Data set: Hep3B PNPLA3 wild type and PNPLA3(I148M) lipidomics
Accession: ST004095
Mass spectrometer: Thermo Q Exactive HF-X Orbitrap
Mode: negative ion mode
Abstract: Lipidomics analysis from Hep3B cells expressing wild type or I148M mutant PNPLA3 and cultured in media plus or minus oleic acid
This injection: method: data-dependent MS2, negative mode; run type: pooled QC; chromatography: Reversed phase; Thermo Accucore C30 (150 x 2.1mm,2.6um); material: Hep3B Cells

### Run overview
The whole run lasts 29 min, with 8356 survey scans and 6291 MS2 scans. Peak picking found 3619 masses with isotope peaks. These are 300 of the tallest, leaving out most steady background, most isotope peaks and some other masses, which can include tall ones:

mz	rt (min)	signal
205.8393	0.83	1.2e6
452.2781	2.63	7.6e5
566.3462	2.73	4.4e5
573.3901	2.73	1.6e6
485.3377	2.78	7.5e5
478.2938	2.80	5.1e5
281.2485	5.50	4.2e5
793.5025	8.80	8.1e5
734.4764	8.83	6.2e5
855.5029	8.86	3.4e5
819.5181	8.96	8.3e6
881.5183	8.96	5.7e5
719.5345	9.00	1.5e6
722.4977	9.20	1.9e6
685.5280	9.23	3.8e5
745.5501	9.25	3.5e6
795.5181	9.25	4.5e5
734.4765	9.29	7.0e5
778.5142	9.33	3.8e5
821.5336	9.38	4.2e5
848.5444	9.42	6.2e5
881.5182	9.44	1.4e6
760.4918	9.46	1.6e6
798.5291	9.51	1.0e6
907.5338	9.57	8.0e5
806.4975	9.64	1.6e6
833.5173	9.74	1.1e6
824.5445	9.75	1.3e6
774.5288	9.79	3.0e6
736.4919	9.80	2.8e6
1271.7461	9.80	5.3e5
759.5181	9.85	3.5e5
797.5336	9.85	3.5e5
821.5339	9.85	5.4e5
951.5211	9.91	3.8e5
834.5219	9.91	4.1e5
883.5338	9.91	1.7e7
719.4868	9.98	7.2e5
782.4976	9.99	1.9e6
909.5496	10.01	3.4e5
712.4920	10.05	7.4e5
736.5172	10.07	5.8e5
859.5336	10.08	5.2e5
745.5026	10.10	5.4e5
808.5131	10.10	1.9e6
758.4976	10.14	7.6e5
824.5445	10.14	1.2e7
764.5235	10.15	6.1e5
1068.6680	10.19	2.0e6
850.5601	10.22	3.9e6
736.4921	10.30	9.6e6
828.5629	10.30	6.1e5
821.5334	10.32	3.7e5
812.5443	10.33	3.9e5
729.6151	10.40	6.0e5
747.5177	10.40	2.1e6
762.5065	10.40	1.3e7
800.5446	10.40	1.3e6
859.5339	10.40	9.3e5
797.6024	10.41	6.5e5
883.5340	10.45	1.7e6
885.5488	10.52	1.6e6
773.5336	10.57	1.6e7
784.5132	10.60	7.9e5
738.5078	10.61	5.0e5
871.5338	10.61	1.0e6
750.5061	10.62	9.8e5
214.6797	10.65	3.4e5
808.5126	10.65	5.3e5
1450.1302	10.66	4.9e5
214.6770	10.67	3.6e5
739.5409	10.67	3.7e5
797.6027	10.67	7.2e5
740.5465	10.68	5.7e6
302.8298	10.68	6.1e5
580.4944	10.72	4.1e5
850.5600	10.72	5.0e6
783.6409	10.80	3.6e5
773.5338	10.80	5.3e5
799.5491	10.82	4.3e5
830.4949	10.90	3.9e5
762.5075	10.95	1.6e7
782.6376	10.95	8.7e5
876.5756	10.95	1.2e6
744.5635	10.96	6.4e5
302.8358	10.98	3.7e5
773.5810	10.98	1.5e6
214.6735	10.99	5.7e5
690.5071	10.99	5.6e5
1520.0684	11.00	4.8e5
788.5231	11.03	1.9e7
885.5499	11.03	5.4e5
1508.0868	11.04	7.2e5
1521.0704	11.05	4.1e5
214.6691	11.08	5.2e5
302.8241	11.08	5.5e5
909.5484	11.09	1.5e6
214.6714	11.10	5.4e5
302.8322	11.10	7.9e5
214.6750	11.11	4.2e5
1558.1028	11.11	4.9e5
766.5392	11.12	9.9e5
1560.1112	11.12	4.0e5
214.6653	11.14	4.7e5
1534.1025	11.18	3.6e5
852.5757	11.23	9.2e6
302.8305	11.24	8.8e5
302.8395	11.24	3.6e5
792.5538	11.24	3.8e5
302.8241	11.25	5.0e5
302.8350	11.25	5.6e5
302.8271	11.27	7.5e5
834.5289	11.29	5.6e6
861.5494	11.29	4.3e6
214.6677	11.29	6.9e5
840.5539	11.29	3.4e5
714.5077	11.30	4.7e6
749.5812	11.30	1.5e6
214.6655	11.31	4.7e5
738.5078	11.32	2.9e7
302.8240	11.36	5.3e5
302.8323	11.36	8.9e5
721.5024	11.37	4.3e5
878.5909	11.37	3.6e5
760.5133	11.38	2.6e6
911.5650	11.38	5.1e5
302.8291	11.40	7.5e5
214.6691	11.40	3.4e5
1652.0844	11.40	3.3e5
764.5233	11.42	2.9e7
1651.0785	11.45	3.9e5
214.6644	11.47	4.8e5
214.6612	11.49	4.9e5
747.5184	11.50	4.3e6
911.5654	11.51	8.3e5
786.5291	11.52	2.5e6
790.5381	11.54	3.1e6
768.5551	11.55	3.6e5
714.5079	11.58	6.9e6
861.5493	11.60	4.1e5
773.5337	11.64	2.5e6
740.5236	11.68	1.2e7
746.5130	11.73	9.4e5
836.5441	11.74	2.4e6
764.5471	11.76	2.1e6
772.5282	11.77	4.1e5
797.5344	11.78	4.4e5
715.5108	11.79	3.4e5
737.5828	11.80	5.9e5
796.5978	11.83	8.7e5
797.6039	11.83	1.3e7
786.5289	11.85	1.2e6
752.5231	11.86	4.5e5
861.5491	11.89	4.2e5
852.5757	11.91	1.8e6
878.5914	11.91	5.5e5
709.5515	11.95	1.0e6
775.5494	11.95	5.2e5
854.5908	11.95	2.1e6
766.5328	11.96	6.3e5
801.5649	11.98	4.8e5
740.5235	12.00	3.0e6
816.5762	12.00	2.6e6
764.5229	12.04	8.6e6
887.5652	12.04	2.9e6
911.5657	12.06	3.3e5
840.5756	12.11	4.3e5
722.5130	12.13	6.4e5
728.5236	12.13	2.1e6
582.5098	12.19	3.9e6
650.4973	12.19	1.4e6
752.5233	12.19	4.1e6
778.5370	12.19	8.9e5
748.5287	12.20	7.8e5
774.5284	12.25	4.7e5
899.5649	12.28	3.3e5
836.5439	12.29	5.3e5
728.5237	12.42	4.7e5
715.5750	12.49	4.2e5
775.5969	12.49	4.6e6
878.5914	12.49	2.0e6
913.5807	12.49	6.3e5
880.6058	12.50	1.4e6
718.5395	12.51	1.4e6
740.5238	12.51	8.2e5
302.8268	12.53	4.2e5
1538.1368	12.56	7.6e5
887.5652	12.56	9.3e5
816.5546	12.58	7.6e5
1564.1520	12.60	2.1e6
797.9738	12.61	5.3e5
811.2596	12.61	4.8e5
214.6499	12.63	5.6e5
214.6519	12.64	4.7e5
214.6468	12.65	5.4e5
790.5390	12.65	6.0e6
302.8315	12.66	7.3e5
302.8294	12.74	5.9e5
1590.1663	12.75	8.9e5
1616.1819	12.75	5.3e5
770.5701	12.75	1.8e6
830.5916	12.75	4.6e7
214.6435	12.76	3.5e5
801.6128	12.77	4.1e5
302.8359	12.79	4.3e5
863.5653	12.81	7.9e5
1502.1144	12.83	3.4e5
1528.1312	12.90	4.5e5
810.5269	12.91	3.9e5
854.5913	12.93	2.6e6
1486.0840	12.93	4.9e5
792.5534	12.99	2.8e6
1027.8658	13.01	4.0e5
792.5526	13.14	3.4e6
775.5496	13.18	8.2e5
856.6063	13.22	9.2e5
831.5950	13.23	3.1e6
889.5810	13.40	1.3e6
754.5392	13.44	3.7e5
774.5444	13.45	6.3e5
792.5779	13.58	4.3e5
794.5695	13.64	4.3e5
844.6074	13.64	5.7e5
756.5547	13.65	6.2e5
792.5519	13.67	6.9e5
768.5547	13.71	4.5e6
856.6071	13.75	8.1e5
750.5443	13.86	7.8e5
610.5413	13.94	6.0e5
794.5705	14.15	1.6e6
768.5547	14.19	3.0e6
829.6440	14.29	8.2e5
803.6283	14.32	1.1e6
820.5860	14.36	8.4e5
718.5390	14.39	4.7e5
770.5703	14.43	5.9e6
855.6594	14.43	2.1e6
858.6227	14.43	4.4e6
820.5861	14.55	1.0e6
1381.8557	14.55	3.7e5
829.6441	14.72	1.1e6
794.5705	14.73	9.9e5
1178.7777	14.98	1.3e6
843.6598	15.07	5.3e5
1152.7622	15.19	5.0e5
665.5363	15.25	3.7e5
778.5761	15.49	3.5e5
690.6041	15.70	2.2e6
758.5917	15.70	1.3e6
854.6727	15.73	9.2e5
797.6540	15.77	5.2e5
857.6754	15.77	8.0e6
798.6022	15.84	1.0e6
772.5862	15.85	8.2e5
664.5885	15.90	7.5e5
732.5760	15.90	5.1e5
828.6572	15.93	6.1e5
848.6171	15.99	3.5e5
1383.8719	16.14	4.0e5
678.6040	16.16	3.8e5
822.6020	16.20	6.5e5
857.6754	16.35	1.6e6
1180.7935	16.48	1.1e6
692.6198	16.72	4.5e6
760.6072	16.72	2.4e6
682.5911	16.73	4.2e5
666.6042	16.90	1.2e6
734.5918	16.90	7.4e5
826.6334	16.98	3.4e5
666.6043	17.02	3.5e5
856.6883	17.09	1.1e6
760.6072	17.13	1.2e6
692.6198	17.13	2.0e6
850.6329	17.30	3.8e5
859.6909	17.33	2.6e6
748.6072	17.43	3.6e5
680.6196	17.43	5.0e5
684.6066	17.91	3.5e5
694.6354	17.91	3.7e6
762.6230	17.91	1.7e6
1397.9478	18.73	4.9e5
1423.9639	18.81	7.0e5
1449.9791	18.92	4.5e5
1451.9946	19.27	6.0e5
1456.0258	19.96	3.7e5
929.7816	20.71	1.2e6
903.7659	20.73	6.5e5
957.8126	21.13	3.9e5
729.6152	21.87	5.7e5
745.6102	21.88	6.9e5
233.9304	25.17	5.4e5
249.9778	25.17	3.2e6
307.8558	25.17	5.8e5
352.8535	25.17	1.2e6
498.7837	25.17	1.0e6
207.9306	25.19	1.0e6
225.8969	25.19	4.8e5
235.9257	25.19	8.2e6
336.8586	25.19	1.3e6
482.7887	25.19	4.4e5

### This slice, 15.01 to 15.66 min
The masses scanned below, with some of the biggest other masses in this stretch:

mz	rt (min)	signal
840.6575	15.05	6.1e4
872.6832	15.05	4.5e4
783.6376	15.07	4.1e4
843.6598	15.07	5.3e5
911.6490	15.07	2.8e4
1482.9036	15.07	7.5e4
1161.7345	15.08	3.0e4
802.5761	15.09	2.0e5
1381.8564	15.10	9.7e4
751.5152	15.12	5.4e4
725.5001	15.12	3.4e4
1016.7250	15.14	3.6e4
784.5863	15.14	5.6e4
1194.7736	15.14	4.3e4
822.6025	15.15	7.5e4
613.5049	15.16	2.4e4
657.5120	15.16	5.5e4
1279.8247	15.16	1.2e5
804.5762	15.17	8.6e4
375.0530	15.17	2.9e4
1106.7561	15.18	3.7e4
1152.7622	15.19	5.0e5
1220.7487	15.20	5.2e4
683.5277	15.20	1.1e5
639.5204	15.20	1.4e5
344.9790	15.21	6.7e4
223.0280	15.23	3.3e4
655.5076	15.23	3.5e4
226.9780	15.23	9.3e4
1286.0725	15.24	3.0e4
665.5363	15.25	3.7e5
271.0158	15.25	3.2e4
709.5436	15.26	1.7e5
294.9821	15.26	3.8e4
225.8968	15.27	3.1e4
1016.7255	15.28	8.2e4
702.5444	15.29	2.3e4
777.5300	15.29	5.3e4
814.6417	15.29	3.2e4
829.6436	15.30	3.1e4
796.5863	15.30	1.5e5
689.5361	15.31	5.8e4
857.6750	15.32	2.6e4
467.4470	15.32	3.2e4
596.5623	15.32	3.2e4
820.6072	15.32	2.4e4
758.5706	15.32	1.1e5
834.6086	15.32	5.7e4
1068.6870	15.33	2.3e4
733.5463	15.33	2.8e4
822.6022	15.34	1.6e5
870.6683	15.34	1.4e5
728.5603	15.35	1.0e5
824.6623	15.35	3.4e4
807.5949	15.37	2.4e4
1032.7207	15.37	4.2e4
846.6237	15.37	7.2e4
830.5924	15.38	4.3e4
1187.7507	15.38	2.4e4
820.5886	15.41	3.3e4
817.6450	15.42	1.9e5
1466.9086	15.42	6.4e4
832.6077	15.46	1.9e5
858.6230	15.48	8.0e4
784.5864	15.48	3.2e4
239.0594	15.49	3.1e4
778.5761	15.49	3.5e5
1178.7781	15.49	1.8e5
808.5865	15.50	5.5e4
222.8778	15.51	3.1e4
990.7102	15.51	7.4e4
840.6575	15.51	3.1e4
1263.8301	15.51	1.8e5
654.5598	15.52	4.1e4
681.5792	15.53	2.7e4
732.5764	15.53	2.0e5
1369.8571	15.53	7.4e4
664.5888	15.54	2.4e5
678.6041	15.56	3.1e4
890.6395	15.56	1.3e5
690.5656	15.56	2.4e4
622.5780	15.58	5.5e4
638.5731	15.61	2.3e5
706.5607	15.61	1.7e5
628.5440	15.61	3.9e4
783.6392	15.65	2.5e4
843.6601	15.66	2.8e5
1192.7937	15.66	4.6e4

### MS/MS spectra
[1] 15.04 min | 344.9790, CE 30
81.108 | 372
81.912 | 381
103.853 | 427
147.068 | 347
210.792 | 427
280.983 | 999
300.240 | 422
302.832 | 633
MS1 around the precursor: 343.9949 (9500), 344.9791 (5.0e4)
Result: Likely inorganic or metal-containing ion. Confidence 0.65.

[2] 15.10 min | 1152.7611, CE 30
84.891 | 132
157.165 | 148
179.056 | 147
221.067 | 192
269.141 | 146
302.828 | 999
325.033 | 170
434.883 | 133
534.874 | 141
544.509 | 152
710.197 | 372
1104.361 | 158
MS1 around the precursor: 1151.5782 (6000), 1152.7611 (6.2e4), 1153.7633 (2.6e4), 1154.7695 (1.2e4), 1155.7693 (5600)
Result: Tentative composition C59H110NO20-. A better scan would help confirm this. Much of the strong signal is not assigned to this ion.

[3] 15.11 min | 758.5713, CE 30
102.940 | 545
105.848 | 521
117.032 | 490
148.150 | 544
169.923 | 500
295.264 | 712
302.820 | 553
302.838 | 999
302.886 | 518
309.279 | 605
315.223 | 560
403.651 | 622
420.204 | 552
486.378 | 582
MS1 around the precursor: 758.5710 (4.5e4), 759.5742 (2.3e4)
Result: Composition C42H81NO8P-; not identified further. A better scan would help confirm this. Much of the strong signal is not assigned to this ion.

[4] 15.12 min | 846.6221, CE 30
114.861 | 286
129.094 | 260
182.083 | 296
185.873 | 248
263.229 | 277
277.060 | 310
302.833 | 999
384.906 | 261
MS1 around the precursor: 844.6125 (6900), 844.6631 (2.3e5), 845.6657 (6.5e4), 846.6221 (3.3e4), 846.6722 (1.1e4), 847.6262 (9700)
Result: Tentative composition C46H89NO10P-. Much of the strong signal is not assigned to this ion.

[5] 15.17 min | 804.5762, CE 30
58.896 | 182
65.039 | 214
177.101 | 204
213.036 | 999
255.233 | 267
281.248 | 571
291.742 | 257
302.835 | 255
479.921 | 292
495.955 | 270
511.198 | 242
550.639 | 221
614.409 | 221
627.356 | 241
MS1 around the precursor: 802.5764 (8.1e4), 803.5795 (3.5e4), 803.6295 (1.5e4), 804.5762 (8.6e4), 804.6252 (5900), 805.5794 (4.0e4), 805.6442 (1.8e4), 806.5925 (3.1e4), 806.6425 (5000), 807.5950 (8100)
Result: Fragments: 281.248 C18H33O2-, 255.233 C16H31O2-, 65.039 C5H5-. Composition C43H83NO10P-; not identified further.

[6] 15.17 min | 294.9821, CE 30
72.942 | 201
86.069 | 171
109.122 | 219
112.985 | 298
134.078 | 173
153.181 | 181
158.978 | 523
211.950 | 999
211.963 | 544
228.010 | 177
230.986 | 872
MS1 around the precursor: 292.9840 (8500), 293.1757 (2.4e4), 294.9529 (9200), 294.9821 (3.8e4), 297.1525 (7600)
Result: Likely inorganic or metal-containing ion. Confidence 0.65.

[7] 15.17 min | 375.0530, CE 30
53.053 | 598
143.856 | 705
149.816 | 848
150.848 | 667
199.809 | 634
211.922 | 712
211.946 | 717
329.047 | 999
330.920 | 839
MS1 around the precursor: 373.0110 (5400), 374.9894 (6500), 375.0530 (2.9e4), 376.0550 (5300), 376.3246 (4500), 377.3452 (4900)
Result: Likely inorganic or metal-containing ion. Confidence 0.65.

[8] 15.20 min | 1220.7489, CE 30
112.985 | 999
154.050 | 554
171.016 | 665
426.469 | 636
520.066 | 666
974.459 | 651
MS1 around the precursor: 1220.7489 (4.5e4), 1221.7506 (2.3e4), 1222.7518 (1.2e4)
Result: Comes out with scan 2, and the two masses fit one molecule, C58H109NO18, as [M+HCOO]- there and [M+HCOO+HCOONa]- here. So this ion is probably C60H111NNaO22-.

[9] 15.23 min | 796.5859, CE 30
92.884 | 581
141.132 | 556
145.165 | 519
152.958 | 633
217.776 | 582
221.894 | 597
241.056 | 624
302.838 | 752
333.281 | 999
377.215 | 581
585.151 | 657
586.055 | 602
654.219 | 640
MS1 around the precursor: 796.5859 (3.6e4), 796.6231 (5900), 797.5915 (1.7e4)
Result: Tentatively the lipid PE 40:3 (C45H84NO8P, [M-H]-). Much of the strong signal is not assigned to this ion.

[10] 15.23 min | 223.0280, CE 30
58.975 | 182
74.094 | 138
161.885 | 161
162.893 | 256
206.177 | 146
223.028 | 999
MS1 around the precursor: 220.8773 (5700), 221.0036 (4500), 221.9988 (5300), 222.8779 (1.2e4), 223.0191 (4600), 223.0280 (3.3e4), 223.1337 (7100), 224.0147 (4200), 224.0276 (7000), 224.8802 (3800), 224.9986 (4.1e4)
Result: Likely inorganic or metal-containing ion. Confidence 0.65.

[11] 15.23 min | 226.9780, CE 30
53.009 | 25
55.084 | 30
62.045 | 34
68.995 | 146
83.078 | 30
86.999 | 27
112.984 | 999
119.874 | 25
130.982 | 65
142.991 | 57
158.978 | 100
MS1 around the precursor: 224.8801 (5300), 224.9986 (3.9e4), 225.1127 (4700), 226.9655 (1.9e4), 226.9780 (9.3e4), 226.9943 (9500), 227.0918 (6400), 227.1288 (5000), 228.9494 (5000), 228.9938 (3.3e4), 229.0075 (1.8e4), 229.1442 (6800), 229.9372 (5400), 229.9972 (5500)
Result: Likely inorganic or metal-containing ion. Confidence 0.80.

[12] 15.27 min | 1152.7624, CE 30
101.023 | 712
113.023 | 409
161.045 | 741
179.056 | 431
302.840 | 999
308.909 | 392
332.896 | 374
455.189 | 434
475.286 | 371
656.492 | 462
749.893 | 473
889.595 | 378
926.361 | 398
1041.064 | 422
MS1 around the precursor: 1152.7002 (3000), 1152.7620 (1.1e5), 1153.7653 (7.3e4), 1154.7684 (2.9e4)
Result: Assigned product ions: 179.056 C6H11O6-, 161.045 C6H9O5-. Likely formula C58H109NO18 ([M+HCOO]-, ion C59H110NO20-).

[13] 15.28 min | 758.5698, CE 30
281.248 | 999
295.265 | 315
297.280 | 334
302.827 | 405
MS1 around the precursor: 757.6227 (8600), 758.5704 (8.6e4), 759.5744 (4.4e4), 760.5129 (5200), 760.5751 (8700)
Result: Assigned ions: 297.280 C19H37O2-, 281.248 C18H33O2-. Probably PE 37:1, C42H82NO8P, as [M-H]-. Confidence 0.81.

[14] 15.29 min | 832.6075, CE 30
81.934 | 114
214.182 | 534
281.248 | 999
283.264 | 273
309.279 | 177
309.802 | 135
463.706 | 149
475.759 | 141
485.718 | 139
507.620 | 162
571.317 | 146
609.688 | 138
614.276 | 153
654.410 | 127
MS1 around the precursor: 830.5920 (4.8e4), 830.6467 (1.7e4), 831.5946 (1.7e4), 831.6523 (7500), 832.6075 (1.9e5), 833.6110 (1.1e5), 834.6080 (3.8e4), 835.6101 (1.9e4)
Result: Peaks explained: 283.264 C18H35O2-, 281.248 C18H33O2-. Probably PC 36:1, C44H86NO8P, as [M+HCOO]-.

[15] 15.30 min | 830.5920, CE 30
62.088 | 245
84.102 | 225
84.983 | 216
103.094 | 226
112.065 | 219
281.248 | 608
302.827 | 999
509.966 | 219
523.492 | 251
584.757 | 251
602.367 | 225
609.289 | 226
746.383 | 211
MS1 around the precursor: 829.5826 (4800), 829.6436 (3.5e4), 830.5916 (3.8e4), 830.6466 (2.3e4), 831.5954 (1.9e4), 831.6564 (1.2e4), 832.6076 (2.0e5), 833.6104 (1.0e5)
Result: Tentative composition C45H85NO10P-. Much of the strong signal is not assigned to this ion.

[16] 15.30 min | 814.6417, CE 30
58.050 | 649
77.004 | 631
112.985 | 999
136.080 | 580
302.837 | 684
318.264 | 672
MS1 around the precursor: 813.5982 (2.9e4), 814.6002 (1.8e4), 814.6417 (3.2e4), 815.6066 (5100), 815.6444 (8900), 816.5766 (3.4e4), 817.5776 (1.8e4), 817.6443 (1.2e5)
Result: Tentative composition C46H88NO10-. Much of the strong signal is not assigned to this ion.

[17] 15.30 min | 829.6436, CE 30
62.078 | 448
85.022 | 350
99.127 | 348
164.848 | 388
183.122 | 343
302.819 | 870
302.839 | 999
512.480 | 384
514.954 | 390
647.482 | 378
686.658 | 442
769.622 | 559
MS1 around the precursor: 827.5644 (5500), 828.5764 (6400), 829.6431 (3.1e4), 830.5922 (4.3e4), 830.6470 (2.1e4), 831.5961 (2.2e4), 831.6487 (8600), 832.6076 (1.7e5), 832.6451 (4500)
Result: Tentative composition C46H90N2O8P-. Much of the strong signal is not assigned to this ion.

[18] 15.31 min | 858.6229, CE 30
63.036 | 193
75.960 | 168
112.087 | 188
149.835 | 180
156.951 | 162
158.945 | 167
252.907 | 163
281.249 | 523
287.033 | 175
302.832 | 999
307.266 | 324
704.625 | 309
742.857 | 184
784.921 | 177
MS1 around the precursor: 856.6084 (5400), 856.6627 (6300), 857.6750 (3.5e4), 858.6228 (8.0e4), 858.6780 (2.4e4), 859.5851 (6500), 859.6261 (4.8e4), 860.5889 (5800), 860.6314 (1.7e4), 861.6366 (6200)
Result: Tentative composition C47H89NO10P-. Much of the strong signal is not assigned to this ion.

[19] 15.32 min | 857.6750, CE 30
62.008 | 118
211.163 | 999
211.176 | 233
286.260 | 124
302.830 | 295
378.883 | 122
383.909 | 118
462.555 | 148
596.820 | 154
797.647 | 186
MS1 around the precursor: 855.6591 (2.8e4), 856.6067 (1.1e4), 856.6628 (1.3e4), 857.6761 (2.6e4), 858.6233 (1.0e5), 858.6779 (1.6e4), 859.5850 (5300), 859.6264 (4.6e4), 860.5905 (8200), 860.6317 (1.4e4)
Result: Tentative composition C48H94N2O8P-.

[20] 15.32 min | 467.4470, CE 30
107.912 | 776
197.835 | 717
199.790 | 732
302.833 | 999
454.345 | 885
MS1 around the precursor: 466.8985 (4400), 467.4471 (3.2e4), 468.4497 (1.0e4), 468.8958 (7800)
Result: Tentative composition C30H59O3-. Much of the strong signal is not assigned to this ion.

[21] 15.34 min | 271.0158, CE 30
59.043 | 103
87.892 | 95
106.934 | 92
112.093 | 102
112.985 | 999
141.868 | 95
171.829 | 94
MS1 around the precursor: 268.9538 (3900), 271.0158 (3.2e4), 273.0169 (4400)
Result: Likely inorganic or metal-containing ion. Confidence 0.65.

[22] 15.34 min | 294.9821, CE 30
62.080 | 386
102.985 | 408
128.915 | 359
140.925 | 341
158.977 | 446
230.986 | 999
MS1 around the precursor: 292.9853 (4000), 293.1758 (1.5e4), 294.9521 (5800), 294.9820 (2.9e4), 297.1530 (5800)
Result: Likely inorganic or metal-containing ion. Confidence 0.65.

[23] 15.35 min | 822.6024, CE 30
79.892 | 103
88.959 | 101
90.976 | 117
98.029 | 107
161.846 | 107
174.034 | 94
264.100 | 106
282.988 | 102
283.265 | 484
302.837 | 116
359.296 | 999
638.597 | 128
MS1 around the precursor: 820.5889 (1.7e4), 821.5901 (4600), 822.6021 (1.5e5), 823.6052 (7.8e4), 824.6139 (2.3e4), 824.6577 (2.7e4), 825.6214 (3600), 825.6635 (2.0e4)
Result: Peaks explained: 359.296 C24H39O2-, 283.265 C18H35O2-. Likely formula C47H86NO8P ([M-H]-, ion C47H85NO8P-). Confidence 0.91.

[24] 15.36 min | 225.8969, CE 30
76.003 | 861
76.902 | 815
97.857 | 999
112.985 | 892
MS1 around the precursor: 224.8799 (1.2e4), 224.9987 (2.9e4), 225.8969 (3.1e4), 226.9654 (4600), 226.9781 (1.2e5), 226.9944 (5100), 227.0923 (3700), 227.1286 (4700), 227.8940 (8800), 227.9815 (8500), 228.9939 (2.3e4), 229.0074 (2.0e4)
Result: Likely inorganic or metal-containing ion. Confidence 0.65.

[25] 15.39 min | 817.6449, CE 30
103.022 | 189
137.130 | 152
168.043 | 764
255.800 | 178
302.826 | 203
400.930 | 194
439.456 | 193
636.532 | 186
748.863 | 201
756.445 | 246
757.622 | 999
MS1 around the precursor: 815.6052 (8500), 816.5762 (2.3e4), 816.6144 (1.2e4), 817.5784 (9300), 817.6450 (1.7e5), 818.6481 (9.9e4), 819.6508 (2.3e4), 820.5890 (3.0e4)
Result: Assigned product ions: 757.622 C43H86N2O6P-, 636.532 C35H75NO6P-, 168.043 C4H11NO4P-. SM 39:1;O2, C44H89N2O6P, [M+HCOO]-; sphingomyelin by its class-specific fragments.

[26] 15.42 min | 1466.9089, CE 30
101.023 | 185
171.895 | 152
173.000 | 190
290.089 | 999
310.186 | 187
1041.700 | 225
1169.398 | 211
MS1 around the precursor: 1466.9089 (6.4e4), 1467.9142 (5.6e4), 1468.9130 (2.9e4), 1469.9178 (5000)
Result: Fragments: 310.186 C13H28NO7-, 290.089 C11H16NO8-. Tentative composition C73H132N3O26-. Confidence 0.63.
Chance of each structure for C73H133N3O26 [M-H]-:
- GM2 d18:1/24:0, CCCCCCCCCCCCCC=CC(O)C(COC1OC(CO)C(OC2OC(CO)C(OC3OC(CO)C(O)C(O)C3NC(C)=O)C(OC3(C(=O)O)CC(O)C(NC(C)=O)C(C(O)C(O)CO)O3)C2O)C(O)C1O)NC(=O)CCCCCCCCCCCCCCCCCCCCCCC 0.46
- not listed 0.54

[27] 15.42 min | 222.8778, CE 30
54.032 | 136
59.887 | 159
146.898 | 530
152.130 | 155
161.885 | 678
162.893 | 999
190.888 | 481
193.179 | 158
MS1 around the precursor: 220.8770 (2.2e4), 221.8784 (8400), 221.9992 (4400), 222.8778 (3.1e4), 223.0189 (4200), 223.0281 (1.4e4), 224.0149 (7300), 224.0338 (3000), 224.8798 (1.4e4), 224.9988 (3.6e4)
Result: Likely inorganic or metal-containing ion. Confidence 0.80.

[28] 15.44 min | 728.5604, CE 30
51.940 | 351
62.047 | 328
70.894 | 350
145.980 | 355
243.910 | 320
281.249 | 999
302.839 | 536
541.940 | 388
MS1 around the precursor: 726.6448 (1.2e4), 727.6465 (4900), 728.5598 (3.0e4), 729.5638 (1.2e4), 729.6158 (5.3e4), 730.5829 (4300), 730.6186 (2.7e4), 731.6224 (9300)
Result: Tentative composition C41H79NO7P-. Much of the strong signal is not assigned to this ion.

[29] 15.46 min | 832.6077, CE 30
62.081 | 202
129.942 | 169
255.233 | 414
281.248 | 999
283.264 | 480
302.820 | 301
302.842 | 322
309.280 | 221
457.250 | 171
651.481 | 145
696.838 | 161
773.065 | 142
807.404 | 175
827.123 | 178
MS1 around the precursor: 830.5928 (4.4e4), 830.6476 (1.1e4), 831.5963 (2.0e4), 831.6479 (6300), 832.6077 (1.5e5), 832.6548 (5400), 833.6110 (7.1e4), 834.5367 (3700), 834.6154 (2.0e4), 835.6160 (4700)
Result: Fragment formulas: 457.250 C27H38O4P-, 309.280 C20H37O2-, 283.264 C18H35O2-, 281.248 C18H33O2-, 255.233 C16H31O2-. Probably PC 36:1, C44H86NO8P, as [M+HCOO]-. Confidence 0.77.

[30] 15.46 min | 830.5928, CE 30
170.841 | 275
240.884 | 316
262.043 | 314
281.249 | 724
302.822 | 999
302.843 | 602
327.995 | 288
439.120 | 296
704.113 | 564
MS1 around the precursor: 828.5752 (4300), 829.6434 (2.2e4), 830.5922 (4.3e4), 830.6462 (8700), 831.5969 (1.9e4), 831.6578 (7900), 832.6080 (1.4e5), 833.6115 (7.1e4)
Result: Tentative composition C45H85NO10P-. A better scan would help confirm this. Much of the strong signal is not assigned to this ion.

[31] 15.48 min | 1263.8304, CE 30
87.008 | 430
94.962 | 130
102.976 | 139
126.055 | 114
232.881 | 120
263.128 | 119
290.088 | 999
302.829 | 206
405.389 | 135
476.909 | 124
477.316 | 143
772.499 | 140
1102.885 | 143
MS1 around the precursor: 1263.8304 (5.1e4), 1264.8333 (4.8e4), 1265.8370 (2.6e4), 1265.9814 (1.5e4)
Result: [M-H]- of C65H120N2O21; a weak lead is GM3 d18:0/24:1, CCCCCCCCC=CCCCCCCCCCCCCCC(=O)NC(COC1OC(CO)C(OC2OC(CO)C(O)C(OC3(C(=O)O)CC(O)C(NC(C)=O)C(C(O)C(O)CO)O3)C2O)C(O)C1O)C(O)CCCCCCCCCCCCCCC or something close to it.

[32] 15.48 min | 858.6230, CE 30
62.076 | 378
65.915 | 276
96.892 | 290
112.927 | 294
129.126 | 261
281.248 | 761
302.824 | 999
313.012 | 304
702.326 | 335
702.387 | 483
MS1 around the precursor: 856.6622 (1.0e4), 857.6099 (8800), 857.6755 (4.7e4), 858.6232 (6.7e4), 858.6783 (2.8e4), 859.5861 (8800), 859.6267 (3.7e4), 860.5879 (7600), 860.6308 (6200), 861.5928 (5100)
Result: Assigned ions: 313.012 C12H10O8P-, 281.248 C18H33O2-. Tentative composition C47H89NO10P-. Much of the strong signal is not assigned to this ion.

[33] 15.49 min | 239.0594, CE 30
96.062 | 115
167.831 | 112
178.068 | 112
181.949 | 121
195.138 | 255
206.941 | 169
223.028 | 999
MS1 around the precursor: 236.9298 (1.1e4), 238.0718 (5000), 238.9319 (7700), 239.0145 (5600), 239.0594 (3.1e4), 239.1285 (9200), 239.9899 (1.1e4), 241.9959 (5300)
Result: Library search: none. Ranked ion formulas (unconfirmed): C8H15O6S- 0.10.

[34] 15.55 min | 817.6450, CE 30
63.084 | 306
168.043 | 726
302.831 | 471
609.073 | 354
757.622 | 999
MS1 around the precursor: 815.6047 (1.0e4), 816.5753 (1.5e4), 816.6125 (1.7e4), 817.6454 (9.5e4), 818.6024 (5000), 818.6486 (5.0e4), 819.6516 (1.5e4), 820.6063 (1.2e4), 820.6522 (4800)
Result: Fragments: 757.622 C43H86N2O6P-, 168.043 C4H11NO4P-. [M+HCOO]- of SM 39:1;O2, C44H89N2O6P (rule-based lipid annotation). Sum composition; the individual chains are not resolved.

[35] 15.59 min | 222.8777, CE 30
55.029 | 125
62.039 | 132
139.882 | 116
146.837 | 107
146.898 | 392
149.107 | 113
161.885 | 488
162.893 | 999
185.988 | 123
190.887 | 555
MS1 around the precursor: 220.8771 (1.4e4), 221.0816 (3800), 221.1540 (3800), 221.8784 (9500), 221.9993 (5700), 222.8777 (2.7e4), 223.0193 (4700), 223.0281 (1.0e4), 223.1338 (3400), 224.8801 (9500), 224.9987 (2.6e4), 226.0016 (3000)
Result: Likely inorganic or metal-containing ion. Confidence 0.80.

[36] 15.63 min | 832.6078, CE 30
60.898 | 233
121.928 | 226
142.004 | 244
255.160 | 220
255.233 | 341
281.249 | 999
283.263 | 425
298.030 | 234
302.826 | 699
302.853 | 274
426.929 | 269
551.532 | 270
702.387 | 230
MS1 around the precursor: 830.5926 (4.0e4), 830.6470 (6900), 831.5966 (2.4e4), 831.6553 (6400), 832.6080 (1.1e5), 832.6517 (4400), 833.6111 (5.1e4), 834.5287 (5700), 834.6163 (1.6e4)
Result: Fragment formulas: 283.263 C18H35O2-, 281.249 C18H33O2-, 255.233 C16H31O2-. Tentative composition C45H87NO10P-. Confidence 0.51.

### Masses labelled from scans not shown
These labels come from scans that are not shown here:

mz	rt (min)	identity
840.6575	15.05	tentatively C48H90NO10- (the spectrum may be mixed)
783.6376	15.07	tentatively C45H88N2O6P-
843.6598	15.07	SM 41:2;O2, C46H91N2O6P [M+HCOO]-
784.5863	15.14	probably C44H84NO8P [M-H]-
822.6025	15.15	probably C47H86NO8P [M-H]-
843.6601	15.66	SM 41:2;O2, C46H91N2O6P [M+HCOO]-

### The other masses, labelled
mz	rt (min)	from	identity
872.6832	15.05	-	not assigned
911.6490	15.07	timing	probably [M+HCOO+HCOONa]- of the molecule that gives 843.6598 (SM 41:2;O2)
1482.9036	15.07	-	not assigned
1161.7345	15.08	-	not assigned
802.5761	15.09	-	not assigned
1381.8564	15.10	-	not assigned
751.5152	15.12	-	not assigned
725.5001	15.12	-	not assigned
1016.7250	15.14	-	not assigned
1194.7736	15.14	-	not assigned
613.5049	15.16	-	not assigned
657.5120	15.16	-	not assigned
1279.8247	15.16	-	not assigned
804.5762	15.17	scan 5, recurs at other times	probably C43H83NO10P- (perhaps background, or a peak's tail)
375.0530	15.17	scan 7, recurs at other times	probably an inorganic or metal-containing ion (perhaps background, or a peak's tail)
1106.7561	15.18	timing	probably [M-H]- of the molecule that gives 1152.7622 (C58H109NO18)
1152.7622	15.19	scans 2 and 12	probably C58H109NO18 [M+HCOO]-
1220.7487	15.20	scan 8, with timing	probably [M+HCOO+HCOONa]- of the molecule that gives 1152.7622 (C58H109NO18)
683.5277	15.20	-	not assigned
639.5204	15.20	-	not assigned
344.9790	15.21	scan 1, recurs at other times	probably an inorganic or metal-containing ion (perhaps background, or a peak's tail)
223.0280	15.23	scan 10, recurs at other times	probably an inorganic or metal-containing ion (perhaps background, or a peak's tail)
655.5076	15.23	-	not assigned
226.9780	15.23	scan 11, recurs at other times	probably an inorganic or metal-containing ion (perhaps background, or a peak's tail)
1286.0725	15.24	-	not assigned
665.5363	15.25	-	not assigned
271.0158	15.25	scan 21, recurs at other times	probably an inorganic or metal-containing ion (perhaps background, or a peak's tail)
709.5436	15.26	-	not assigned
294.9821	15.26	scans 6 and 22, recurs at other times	probably an inorganic or metal-containing ion (perhaps background, or a peak's tail)
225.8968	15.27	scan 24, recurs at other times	probably an inorganic or metal-containing ion (perhaps background, or a peak's tail)
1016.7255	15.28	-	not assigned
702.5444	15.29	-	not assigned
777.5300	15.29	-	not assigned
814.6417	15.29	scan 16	tentatively C46H88NO10- (the spectrum may be mixed)
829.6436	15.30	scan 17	tentatively C46H90N2O8P- (the spectrum may be mixed)
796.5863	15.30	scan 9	tentatively PE 40:3, C45H84NO8P [M-H]- (the spectrum may be mixed)
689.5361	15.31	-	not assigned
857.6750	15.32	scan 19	tentatively C48H94N2O8P-
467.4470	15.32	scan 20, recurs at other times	tentatively C30H59O3- (the spectrum may be mixed) (perhaps background, or a peak's tail)
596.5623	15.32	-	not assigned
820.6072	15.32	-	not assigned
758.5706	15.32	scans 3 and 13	likely PE 37:1, C42H82NO8P [M-H]-
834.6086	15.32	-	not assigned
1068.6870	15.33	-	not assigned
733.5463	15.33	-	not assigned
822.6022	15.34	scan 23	probably C47H86NO8P [M-H]-
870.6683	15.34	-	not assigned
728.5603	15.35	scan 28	tentatively C41H79NO7P- (the spectrum may be mixed)
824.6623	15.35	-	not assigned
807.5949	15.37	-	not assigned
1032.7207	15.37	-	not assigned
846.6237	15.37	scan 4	tentatively C46H89NO10P- (the spectrum may be mixed)
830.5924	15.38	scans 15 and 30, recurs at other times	tentatively C45H85NO10P- (the spectrum may be mixed) (perhaps background, or a peak's tail)
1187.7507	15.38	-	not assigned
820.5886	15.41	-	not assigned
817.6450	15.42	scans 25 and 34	SM 39:1;O2, C44H89N2O6P [M+HCOO]-
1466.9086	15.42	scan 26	tentatively C73H132N3O26-
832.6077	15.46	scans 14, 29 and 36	likely PC 36:1, C44H86NO8P [M+HCOO]-
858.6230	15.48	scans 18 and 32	tentatively C47H89NO10P- (the spectrum may be mixed)
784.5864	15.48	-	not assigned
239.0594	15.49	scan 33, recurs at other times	not assigned (perhaps background, or a peak's tail)
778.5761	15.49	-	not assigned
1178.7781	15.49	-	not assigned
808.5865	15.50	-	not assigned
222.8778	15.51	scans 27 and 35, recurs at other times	probably an inorganic or metal-containing ion (perhaps background, or a peak's tail)
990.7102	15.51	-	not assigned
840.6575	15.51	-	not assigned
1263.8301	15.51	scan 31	tentatively GM3 d18:0/24:1 or an isomer, C65H120N2O21 [M-H]-
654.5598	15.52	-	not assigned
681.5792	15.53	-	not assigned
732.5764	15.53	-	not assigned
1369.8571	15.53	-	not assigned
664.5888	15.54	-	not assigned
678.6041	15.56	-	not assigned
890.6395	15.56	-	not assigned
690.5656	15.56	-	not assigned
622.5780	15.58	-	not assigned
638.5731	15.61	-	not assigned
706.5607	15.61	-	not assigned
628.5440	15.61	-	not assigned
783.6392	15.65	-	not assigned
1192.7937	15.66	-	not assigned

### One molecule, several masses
- At 15.07 min, 2 masses probably come from one molecule, SM 41:2;O2 (C46H91N2O6P): 843.6598 [M+HCOO]- and 911.6490 [M+HCOO+HCOONa]-.
- At 15.19 min, 3 masses probably come from one molecule, C58H109NO18: 1152.7622 [M+HCOO]-, 1106.7561 [M-H]- and 1220.7487 [M+HCOO+HCOONa]-.